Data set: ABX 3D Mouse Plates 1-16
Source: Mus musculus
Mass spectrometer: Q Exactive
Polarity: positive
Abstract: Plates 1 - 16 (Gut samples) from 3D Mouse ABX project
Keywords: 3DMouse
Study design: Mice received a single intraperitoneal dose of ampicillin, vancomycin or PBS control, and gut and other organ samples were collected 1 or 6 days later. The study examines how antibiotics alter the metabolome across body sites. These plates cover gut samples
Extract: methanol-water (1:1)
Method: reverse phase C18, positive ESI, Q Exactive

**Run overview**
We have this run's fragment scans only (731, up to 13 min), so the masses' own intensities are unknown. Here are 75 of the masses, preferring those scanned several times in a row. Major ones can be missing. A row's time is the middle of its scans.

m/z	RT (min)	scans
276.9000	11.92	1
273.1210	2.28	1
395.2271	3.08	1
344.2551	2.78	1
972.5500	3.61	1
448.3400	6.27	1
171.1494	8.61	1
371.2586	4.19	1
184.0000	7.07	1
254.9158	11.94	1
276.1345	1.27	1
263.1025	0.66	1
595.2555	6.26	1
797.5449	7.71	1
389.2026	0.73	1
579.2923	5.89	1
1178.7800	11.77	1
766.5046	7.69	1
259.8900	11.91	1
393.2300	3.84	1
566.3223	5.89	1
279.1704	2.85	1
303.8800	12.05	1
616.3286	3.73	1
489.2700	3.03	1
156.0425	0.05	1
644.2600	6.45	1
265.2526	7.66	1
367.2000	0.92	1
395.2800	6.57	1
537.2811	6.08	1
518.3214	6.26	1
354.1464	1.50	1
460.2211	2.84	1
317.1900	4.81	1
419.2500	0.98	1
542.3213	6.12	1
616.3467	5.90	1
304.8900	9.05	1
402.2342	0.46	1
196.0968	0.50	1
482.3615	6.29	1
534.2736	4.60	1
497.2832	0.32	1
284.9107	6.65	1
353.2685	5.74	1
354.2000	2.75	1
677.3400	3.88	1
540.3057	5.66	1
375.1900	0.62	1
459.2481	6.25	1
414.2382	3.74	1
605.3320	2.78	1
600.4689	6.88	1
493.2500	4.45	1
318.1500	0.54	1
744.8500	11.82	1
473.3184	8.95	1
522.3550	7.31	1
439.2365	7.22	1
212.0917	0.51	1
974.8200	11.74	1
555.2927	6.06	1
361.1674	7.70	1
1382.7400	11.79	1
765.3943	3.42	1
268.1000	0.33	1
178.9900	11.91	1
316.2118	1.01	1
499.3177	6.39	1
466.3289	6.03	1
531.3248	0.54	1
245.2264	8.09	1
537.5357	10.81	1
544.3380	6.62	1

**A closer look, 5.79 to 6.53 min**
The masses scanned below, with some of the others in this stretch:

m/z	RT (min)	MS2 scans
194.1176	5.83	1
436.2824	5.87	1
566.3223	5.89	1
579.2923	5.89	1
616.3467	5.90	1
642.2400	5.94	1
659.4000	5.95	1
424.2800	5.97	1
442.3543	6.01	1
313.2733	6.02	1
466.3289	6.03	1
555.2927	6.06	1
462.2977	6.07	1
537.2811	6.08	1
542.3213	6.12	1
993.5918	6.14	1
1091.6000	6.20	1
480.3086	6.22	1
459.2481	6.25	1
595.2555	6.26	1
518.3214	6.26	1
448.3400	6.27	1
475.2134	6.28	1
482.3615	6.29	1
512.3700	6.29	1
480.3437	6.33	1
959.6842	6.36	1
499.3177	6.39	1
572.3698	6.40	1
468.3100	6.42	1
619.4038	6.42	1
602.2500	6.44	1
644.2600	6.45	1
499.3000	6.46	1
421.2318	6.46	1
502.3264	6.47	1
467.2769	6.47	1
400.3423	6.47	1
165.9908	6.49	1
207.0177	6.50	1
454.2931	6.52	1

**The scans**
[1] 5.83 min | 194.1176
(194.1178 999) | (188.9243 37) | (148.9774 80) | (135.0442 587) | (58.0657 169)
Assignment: Tentatively (4-carboxyphenyl)methyl-trimethylazanium, C[N+](C)(C)Cc1ccc(C(=O)O)cc1 (C11H16NO2, [M]+). Confidence 0.57.
Chance of each structure for C11H16NO2 [M]+: (4-carboxyphenyl)methyl-trimethylazanium, C[N+](C)(C)Cc1ccc(C(=O)O)cc1 (0.57); (3-carboxyphenyl)methyl-trimethylazanium, C[N+](C)(C)Cc1cccc(C(=O)O)c1 (0.06); something else (0.37)
Peak formulas, by exact mass: 58.0657 C3H8N+; 135.0442 C8H7O2+ loss of C3H9N; 194.1178 C11H16NO2+ (precursor)

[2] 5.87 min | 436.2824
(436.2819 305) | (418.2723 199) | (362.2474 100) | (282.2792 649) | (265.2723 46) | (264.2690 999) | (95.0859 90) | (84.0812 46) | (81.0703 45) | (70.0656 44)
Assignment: Tentatively the lipid LPE O-16:2 (C21H42NO6P, [M+H]+). Confidence 0.70.
Peak formulas, by exact mass: 70.0656 C4H8N+; 81.0703 C6H9+; 84.0812 C5H10N+; 95.0859 C7H11+; 264.2690 C18H34N+; 282.2792 C18H36NO+; 362.2474 C18H37NO4P+ loss of C3H6O2; 418.2723 C21H41NO5P+ loss of H2O; 436.2819 C21H43NO6P+ (precursor)

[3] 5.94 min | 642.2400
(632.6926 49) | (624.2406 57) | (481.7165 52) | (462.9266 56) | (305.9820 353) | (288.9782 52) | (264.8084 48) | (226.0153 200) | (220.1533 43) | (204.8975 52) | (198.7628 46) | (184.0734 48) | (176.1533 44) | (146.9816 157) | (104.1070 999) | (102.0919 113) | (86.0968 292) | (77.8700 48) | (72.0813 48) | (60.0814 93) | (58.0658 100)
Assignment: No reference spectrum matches. No formula scored well. Fragments with one fitting formula: 104.1070 C5H14NO+, 102.0919 C5H12NO+, 86.0968 C5H12N+, 60.0814 C3H10N+, 58.0658 C3H8N+. Possible markers: 104.1070 (choline).

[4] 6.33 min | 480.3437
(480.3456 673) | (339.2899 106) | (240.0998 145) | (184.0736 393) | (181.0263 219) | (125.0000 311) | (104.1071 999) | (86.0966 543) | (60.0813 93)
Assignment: The ion is C24H51NO6P+. Confidence 1.00.
Peak formulas, by exact mass: 60.0813 C3H10N+; 86.0966 C5H12N+; 104.1071 C5H14NO+; 125.0000 C2H6O4P+; 181.0263 C5H10O5P+; 184.0736 C5H15NO4P+; 240.0998 C8H19NO5P+; 339.2899 C21H39O3+; 480.3456 C24H51NO6P+ (precursor)

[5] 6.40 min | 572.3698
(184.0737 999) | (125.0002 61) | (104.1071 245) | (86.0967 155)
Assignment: Lipid: LPC 22:4 (C30H54NO7P, [M+H]+). Double-bond position and branching are not determined.
Peak formulas, by exact mass: 86.0967 C5H12N+; 104.1071 C5H14NO+; 125.0002 C2H6O4P+; 184.0737 C5H15NO4P+

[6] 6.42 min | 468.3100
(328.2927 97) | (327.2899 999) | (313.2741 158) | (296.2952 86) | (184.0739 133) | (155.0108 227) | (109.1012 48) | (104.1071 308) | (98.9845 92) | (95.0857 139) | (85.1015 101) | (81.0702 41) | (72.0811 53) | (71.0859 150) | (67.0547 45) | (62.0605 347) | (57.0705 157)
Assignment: The ion is C22H47NO7P+. Confidence 1.00.
Peak formulas, by exact mass: 57.0705 C4H9+; 62.0605 C2H8NO+; 67.0547 C5H7+; 71.0859 C5H11+; 72.0811 C4H10N+; 81.0702 C6H9+; 85.1015 C6H13+; 95.0857 C7H11+; 98.9845 H4O4P+; 104.1071 C5H14NO+; 109.1012 C8H13+; 155.0108 C3H8O5P+; 184.0739 C5H15NO4P+; 296.2952 C19H38NO+; 313.2741 C19H37O3+; 327.2899 C20H39O3+

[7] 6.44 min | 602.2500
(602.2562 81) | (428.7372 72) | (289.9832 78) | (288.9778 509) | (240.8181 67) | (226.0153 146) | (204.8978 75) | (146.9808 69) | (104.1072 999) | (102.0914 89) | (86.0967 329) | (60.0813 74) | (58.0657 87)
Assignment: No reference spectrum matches. No formula scored well. Fragments with one fitting formula: 104.1072 C5H14NO+, 102.0914 C5H12NO+, 86.0967 C5H12N+, 60.0813 C3H10N+, 58.0657 C3H8N+. Possible markers: 104.1072 (choline), 86.0967 (leucine or isoleucine immonium).

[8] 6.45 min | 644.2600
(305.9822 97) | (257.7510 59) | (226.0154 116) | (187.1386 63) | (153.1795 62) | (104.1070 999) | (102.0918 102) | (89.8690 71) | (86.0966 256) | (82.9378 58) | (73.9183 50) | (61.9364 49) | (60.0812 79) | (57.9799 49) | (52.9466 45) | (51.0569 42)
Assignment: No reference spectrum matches. No formula scored well. Fragments with one fitting formula: 104.1070 C5H14NO+, 102.0918 C5H12NO+, 86.0966 C5H12N+, 60.0812 C3H10N+. Possible markers: 104.1070 (choline), 86.0966 (leucine or isoleucine immonium).

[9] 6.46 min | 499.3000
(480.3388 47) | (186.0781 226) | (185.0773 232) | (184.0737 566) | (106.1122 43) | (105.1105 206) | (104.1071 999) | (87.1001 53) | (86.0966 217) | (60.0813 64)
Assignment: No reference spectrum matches. No formula scored well. Fragments with one fitting formula: 104.1071 C5H14NO+, 86.0966 C5H12N+, 60.0813 C3H10N+. Possible markers: 104.1071 (choline).

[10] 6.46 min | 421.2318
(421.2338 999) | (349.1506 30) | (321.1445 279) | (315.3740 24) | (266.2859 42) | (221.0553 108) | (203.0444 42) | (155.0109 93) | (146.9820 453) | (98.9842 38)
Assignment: Likely formula C18H39O7P ([M+Na]+, ion C18H39NaO7P+). Confidence 0.98. Likely class: Organic phosphoric acids and derivatives.
Chance of each structure for C18H39O7P [M+Na]+: Tri(butoxyethyl)phosphate, CCCCOCCOP(=O)(OCCOCCCC)OCCOCCCC (0.17); something else (0.83)
Peak formulas, by exact mass: 146.9820 C2H5NaO4P+; 203.0444 C6H13NaO4P+; 221.0553 C6H15NaO5P+; 321.1445 C12H27NaO6P+; 421.2338 C18H39NaO7P+ (precursor)

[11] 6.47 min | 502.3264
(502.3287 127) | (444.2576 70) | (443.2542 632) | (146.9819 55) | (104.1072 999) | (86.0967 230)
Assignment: The ion is C24H50NNaO6P+. Confidence 1.00.
Peak formulas, by exact mass: 86.0967 C5H12N+; 104.1072 C5H14NO+; 146.9819 C2H5NaO4P+; 443.2542 C21H41NaO6P+ loss of C3H9N; 502.3287 C24H50NNaO6P+ (precursor)

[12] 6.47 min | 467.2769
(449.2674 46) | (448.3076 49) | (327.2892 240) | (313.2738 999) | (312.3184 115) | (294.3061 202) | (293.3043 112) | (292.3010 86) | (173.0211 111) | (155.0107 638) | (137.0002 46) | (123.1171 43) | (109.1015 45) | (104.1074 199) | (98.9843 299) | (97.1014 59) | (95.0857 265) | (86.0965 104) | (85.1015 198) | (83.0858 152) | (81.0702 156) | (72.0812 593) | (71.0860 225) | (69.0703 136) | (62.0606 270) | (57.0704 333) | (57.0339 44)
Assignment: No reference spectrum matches. No formula scored well. Fragments with one fitting formula: 104.1074 C5H14NO+, 97.1014 C7H13+, 95.0857 C7H11+, 86.0965 C5H12N+, 85.1015 C6H13+, 83.0858 C6H11+, 81.0702 C6H9+, 72.0812 C4H10N+, 71.0860 C5H11+, 69.0703 C5H9+, 62.0606 C2H8NO+, 57.0704 C4H9+. Possible markers: 104.1074 (choline).

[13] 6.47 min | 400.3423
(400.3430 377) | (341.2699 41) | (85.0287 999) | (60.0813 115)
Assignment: The ion is C23H46NO4+. Confidence 1.00. Likely class: Fatty Acyls.
Peak formulas, by exact mass: 60.0813 C3H10N+; 85.0287 C4H5O2+; 341.2699 C20H37O4+ loss of C3H9N; 400.3430 C23H46NO4+ (precursor)

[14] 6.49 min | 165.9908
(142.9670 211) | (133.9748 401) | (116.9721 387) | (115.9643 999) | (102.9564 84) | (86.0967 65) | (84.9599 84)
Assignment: Reads as inorganic or metal-containing ion. Confidence 0.80.

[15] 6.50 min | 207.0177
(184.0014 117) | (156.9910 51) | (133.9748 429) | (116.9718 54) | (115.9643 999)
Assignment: Reads as inorganic or metal-containing ion. This scan alone may not settle the call. Confidence 0.78.

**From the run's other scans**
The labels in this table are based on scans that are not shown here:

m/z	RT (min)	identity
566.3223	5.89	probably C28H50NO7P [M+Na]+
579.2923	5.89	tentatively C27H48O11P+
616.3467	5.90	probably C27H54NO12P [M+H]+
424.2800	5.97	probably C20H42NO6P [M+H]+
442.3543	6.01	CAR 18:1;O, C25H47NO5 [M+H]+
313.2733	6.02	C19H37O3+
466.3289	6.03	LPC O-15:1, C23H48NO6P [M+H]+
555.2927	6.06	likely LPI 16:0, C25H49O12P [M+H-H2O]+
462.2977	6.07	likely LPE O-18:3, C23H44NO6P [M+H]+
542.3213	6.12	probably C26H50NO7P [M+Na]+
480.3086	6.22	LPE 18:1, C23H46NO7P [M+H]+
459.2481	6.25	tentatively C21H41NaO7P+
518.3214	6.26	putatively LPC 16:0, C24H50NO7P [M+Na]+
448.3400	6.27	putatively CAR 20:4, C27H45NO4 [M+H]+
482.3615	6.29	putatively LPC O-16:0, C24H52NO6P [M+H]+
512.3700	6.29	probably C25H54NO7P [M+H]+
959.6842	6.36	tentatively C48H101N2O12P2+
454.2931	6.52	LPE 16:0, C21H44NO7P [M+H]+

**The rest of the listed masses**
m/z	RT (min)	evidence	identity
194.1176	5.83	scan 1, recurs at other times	tentatively (4-carboxyphenyl)methyl-trimethylazanium, C11H16NO2 [M]+, usually a lab contaminant (perhaps background, or a peak's tail)
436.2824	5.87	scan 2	tentatively LPE O-16:2, C21H42NO6P [M+H]+
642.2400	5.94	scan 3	unknown
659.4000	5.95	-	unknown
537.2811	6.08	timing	probably [M+H-2H2O]+ of the molecule that gives 555.2927 (likely LPI 16:0)
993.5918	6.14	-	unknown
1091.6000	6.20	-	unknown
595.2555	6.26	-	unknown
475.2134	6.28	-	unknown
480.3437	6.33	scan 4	C24H51NO6P+
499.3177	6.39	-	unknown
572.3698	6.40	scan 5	LPC 22:4, C30H54NO7P [M+H]+
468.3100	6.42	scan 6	C22H47NO7P+
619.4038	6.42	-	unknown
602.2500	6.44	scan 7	unknown
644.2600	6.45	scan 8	unknown
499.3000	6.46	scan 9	unknown
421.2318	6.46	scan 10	probably C18H39O7P [M+Na]+
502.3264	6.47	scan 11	C24H50NNaO6P+
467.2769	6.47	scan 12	unknown
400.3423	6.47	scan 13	C23H46NO4+
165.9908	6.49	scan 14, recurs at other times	probably an inorganic or metal-containing ion (perhaps background, or a peak's tail)
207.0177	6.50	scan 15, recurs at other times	probably an inorganic or metal-containing ion (perhaps background, or a peak's tail)

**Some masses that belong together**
- At 6.06 min, 2 masses probably come from one molecule, likely LPI 16:0 (C25H49O12P): 555.2927 [M+H-H2O]+ and 537.2811 [M+H-2H2O]+.